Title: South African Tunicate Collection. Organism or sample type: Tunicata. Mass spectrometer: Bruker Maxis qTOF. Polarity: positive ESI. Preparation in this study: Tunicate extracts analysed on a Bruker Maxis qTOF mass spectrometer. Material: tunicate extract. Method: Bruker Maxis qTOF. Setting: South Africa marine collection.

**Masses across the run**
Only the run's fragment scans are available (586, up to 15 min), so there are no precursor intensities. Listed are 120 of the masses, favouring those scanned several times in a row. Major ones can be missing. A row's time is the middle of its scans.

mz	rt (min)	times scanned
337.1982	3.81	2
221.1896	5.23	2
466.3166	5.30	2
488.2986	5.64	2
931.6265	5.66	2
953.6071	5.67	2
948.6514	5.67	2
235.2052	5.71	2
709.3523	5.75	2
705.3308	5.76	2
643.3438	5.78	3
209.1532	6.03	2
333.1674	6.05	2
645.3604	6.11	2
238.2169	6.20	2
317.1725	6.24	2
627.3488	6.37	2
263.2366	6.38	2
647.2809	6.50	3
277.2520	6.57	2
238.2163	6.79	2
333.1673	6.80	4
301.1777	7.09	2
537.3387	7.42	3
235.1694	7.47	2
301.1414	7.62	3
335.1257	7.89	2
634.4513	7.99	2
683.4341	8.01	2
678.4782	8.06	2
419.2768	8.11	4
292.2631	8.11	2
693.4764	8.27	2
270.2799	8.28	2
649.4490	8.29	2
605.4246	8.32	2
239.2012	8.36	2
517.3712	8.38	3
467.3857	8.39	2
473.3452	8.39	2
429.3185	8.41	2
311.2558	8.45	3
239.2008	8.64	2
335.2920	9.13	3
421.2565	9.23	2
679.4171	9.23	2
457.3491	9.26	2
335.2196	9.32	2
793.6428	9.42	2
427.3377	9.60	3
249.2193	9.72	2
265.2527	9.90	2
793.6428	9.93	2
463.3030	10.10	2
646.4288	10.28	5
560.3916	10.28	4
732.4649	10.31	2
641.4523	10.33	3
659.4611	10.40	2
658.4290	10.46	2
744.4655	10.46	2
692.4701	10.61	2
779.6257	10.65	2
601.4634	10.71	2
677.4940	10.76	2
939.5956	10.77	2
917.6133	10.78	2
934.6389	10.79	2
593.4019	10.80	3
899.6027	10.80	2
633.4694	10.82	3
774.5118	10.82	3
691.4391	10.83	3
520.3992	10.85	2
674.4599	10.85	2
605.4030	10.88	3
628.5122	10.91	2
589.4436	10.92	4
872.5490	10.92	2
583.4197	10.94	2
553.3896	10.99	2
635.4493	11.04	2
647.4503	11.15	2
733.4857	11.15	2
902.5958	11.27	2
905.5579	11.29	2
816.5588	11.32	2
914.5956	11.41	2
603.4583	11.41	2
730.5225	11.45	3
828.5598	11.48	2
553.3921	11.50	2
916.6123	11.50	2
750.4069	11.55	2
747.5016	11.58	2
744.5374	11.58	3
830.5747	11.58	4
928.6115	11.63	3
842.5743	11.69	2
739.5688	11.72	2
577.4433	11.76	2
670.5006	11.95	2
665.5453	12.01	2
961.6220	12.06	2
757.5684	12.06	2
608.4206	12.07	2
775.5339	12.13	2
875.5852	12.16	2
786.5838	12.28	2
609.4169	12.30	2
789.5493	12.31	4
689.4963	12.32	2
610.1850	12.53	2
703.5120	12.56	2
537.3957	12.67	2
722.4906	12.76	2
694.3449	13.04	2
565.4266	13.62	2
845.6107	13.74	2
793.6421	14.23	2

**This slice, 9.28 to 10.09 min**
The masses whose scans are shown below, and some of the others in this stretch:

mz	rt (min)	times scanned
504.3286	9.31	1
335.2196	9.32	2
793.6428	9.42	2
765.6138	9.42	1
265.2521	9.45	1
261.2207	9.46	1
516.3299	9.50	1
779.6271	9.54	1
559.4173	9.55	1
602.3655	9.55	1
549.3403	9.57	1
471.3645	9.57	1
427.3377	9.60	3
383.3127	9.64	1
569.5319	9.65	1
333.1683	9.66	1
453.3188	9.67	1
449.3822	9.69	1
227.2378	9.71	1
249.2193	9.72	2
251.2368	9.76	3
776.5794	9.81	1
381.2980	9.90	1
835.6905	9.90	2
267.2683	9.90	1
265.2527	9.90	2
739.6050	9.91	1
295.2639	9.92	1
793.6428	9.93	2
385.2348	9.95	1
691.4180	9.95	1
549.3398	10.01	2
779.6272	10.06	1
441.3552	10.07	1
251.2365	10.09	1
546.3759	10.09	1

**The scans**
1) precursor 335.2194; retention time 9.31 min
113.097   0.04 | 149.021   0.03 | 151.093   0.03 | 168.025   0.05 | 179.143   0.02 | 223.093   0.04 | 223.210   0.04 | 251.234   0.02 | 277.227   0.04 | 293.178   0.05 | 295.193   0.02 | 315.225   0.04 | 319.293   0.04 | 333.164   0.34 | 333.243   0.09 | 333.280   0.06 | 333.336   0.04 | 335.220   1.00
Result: Tentative composition C18H32NaO4+. Another ion of the same compound would help confirm this.

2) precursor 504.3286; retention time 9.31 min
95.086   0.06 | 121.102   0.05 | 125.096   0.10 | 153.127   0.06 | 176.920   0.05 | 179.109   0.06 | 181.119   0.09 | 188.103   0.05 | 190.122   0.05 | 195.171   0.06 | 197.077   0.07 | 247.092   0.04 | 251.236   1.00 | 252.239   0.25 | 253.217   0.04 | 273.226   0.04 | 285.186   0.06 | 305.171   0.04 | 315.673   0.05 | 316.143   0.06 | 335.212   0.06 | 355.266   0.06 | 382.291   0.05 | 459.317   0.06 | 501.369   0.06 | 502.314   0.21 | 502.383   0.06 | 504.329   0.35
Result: Tentative composition C27H47NNaO6+. (p = 0.68).
Assigned peaks: 95.086: C7H11+; 121.102: C9H13+; 125.096: C8H13O+; 153.127: C10H17O+; 181.119: C9H18NaO2+; 195.171: C11H24NaO+; 305.171: C16H26NaO4+; 355.266: C24H35O2+; 382.291: C20H41NNaO4+; 504.329: C27H47NNaO6+ precursor

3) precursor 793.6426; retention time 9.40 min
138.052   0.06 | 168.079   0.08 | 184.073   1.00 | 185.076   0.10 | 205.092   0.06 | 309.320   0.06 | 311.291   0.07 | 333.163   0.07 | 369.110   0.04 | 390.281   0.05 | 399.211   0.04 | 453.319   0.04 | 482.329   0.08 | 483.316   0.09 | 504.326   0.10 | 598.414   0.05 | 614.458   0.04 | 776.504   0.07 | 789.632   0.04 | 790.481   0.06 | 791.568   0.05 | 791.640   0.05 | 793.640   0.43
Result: Tentative composition C43H90N2O8P+. (p = 0.77).
Assigned peaks: 168.079: C5H15NO3P+; 184.073: C5H15NO4P+; 390.281: C27H36NO+; 482.329: C23H49NO7P+; 793.640: C43H90N2O8P+ precursor

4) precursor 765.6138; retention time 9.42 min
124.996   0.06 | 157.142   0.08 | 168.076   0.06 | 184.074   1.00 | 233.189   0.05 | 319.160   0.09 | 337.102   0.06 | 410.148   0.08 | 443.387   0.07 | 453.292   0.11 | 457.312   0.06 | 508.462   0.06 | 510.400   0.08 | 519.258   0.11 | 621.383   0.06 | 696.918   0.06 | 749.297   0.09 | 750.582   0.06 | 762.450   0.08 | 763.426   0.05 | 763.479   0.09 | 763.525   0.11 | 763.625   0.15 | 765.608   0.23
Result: Likely the lipid PC 33:0 (C41H82NO8P, [M+NH4]+). (p = 0.74).
Assigned peaks: 184.074: C5H15NO4P+; 233.189: C16H25O+; 443.387: C25H51N2O4+; 765.608: C41H86N2O8P+ precursor

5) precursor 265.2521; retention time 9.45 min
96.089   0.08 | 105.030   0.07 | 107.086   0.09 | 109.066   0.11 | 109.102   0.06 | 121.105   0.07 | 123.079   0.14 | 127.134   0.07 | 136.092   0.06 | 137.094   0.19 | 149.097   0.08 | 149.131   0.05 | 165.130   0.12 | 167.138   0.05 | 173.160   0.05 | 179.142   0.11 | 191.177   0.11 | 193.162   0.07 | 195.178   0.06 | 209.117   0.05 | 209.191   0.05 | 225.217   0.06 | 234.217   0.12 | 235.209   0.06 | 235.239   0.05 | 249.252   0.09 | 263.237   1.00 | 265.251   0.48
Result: Tentative composition C18H33O+.

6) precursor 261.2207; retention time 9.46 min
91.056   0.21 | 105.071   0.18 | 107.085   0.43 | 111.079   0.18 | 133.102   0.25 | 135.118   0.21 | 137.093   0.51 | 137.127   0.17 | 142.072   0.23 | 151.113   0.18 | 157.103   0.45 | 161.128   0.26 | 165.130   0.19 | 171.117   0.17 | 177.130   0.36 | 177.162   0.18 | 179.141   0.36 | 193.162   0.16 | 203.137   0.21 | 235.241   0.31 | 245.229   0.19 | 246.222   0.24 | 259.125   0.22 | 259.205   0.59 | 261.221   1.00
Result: Tentative composition C18H29O+.

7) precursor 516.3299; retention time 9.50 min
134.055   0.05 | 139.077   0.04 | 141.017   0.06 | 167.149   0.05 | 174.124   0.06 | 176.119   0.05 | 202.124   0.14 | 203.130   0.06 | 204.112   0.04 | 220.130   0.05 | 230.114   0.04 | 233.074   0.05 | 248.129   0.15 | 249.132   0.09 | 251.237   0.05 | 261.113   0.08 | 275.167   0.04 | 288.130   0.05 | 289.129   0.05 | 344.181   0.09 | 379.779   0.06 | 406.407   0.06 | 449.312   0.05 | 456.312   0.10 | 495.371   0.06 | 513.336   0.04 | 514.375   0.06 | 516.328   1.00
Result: C28H47NNaO6+; most likely C28H47NO6 as [M+Na]+. No structure assigned. This scan alone may not settle the call. (p = 0.84).
Assigned peaks: 141.017: C4H6NaO4+; 174.124: C10H17NNa+; 202.124: C13H16NO+; 220.130: C11H19NNaO2+; 230.114: C12H17NNaO2+; 248.129: C14H18NO3+; 251.237: C17H31O+; 261.113: C15H17O4+; 344.181: C18H27NNaO4+; 516.328: C28H47NNaO6+ precursor

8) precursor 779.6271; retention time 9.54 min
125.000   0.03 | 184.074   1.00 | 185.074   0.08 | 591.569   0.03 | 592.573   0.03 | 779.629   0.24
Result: Tentative composition C42H88N2O8P+. This scan alone may not settle the call. (p = 0.71).
Assigned peaks: 184.074: C5H15NO4P+; 779.629: C42H88N2O8P+ precursor

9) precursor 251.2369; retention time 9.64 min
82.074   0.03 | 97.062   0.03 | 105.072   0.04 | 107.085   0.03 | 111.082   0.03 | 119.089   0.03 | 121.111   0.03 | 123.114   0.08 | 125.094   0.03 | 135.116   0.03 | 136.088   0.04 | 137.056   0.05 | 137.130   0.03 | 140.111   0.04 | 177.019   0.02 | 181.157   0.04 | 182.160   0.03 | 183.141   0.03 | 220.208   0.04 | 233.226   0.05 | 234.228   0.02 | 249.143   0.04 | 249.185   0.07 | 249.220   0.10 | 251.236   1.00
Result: Tentative composition C17H31O+.

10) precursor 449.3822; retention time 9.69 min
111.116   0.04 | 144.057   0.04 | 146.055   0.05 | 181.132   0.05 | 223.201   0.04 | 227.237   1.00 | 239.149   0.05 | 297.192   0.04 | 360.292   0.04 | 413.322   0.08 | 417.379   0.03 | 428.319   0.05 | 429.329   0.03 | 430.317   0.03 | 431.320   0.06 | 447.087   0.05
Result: Formula candidates: C25H53O6+ 0.12.

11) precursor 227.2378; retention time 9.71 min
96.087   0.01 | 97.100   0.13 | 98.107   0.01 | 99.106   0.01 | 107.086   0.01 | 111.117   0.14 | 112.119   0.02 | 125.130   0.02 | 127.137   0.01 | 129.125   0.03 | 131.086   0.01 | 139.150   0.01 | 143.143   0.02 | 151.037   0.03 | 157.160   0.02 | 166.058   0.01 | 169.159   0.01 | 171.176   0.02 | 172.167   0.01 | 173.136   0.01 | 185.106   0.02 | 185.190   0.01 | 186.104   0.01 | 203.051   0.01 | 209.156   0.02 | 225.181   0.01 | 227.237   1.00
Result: Tentative composition C15H31O+. This scan alone may not settle the call.

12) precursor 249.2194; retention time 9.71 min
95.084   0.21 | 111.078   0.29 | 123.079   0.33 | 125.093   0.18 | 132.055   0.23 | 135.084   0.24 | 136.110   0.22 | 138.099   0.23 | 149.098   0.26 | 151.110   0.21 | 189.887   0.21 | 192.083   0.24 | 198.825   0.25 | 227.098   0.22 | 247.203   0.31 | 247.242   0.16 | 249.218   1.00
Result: Tentative composition C15H30NaO+. Another ion of the same compound would help confirm this.

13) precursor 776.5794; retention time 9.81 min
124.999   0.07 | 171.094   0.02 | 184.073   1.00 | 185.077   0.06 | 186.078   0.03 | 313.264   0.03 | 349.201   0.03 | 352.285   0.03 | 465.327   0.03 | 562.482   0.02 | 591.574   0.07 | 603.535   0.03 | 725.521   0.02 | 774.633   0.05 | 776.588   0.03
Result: Likely the lipid PC 34:1;O (C42H82NO9P, [M+H]+). (p = 0.84).
Assigned peaks: 124.999: C2H6O4P+; 184.073: C5H15NO4P+; 591.574: C39H75O3+; 776.588: C42H83NO9P+ precursor

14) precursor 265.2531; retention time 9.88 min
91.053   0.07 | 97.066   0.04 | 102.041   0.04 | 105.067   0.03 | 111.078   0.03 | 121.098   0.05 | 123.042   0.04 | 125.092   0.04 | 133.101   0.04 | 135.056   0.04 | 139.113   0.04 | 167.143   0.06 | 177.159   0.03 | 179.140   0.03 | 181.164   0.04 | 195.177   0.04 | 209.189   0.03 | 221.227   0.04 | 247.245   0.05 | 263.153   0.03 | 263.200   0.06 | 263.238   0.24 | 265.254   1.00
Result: Tentative composition C18H33O+.

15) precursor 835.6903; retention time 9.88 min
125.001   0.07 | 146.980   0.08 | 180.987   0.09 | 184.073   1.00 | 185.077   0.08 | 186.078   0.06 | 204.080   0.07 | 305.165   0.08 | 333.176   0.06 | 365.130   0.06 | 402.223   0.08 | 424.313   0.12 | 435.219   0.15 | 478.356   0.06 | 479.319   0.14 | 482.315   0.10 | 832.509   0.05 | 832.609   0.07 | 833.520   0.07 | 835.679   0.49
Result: Tentative composition C46H96N2O8P+. (p = 0.51).
Assigned peaks: 125.001: C2H6O4P+; 184.073: C5H15NO4P+

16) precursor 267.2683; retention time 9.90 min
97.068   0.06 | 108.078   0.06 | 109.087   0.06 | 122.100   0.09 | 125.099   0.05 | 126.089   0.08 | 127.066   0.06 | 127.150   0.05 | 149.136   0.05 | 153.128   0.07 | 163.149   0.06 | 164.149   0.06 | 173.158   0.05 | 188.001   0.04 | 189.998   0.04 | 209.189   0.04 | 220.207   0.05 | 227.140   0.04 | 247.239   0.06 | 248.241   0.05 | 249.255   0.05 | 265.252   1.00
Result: Composition C18H35O+; not identified further.

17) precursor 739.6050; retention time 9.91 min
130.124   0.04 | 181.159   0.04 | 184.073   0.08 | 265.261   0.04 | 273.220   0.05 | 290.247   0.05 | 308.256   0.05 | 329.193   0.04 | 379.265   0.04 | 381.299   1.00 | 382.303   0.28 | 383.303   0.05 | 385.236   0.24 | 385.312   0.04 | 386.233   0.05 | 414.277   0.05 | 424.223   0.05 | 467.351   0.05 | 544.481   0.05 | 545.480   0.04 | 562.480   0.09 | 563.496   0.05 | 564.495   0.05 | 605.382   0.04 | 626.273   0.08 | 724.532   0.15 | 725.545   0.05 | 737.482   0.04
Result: Composition C42H84NaO8+; not identified further. This scan alone may not settle the call. (p = 0.94)

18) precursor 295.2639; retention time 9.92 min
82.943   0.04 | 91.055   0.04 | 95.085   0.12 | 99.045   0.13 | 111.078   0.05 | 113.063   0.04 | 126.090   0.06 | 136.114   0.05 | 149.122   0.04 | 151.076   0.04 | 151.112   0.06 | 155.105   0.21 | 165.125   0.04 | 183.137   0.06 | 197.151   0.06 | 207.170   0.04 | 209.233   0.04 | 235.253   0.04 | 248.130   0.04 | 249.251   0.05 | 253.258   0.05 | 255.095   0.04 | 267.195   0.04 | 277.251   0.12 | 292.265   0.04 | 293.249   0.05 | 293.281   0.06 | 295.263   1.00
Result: Tentative composition C19H35O2+.

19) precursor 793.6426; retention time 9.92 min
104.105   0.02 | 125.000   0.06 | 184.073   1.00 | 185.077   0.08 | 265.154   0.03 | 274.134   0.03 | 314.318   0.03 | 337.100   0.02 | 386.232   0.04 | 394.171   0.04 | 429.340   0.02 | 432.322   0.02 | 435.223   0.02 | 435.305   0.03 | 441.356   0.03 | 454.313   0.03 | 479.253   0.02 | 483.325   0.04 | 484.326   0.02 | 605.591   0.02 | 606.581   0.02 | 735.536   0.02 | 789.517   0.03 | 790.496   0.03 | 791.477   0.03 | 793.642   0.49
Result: C43H90N2O8P+; most likely C43H86NO8P as [M+NH4]+. No structure assigned. (p = 0.87). Class: Glycerophospholipids.
Assigned peaks: 125.000: C2H6O4P+; 184.073: C5H15NO4P+; 793.642: C43H90N2O8P+ precursor

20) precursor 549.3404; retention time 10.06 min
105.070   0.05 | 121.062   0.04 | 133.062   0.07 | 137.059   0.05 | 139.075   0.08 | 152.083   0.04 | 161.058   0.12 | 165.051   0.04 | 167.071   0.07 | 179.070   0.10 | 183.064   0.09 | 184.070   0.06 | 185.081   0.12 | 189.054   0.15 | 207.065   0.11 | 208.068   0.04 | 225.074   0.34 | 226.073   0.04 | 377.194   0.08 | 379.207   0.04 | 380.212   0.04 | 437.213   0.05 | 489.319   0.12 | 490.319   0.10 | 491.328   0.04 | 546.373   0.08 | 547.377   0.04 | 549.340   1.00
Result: Losses from the precursor: C2H4O2 to 489.319. Small ions: 105.070 C8H9+.

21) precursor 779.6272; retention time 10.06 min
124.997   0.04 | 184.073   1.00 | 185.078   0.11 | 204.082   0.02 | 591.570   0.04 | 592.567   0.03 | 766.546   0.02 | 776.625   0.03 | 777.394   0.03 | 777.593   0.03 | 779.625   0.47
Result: Tentative composition C42H88N2O8P+. This scan alone may not settle the call. (p = 0.62).
Assigned peaks: 184.073: C5H15NO4P+; 591.570: C39H75O3+; 779.625: C42H88N2O8P+ precursor

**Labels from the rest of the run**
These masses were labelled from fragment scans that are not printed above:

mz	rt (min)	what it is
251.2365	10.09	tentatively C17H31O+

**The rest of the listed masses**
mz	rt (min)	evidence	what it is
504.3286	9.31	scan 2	tentatively C27H47NNaO6+
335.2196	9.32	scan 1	tentatively C18H32NaO4+
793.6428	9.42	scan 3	tentatively C43H90N2O8P+
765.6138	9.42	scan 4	likely PC 33:0, C41H82NO8P [M+NH4]+
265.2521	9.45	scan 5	tentatively C18H33O+
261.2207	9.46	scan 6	tentatively C18H29O+
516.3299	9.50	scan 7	probably C28H47NO6 [M+Na]+
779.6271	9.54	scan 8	tentatively C42H88N2O8P+
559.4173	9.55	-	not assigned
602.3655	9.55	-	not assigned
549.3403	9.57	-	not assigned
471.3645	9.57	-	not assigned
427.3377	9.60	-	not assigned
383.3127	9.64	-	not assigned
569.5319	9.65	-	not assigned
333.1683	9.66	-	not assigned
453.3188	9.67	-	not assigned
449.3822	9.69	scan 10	not assigned
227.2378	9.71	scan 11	tentatively C15H31O+
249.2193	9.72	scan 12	tentatively C15H30NaO+
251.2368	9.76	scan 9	tentatively C17H31O+
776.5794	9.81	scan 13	likely PC 34:1;O, C42H82NO9P [M+H]+
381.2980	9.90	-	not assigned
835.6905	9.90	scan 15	tentatively C46H96N2O8P+
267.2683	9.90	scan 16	probably C18H35O+
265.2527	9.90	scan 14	tentatively C18H33O+
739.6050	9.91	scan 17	probably C42H84NaO8+
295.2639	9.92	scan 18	tentatively C19H35O2+
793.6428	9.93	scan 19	probably C43H86NO8P [M+NH4]+
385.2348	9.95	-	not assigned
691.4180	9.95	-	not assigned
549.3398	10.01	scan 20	not assigned
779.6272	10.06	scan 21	tentatively C42H88N2O8P+
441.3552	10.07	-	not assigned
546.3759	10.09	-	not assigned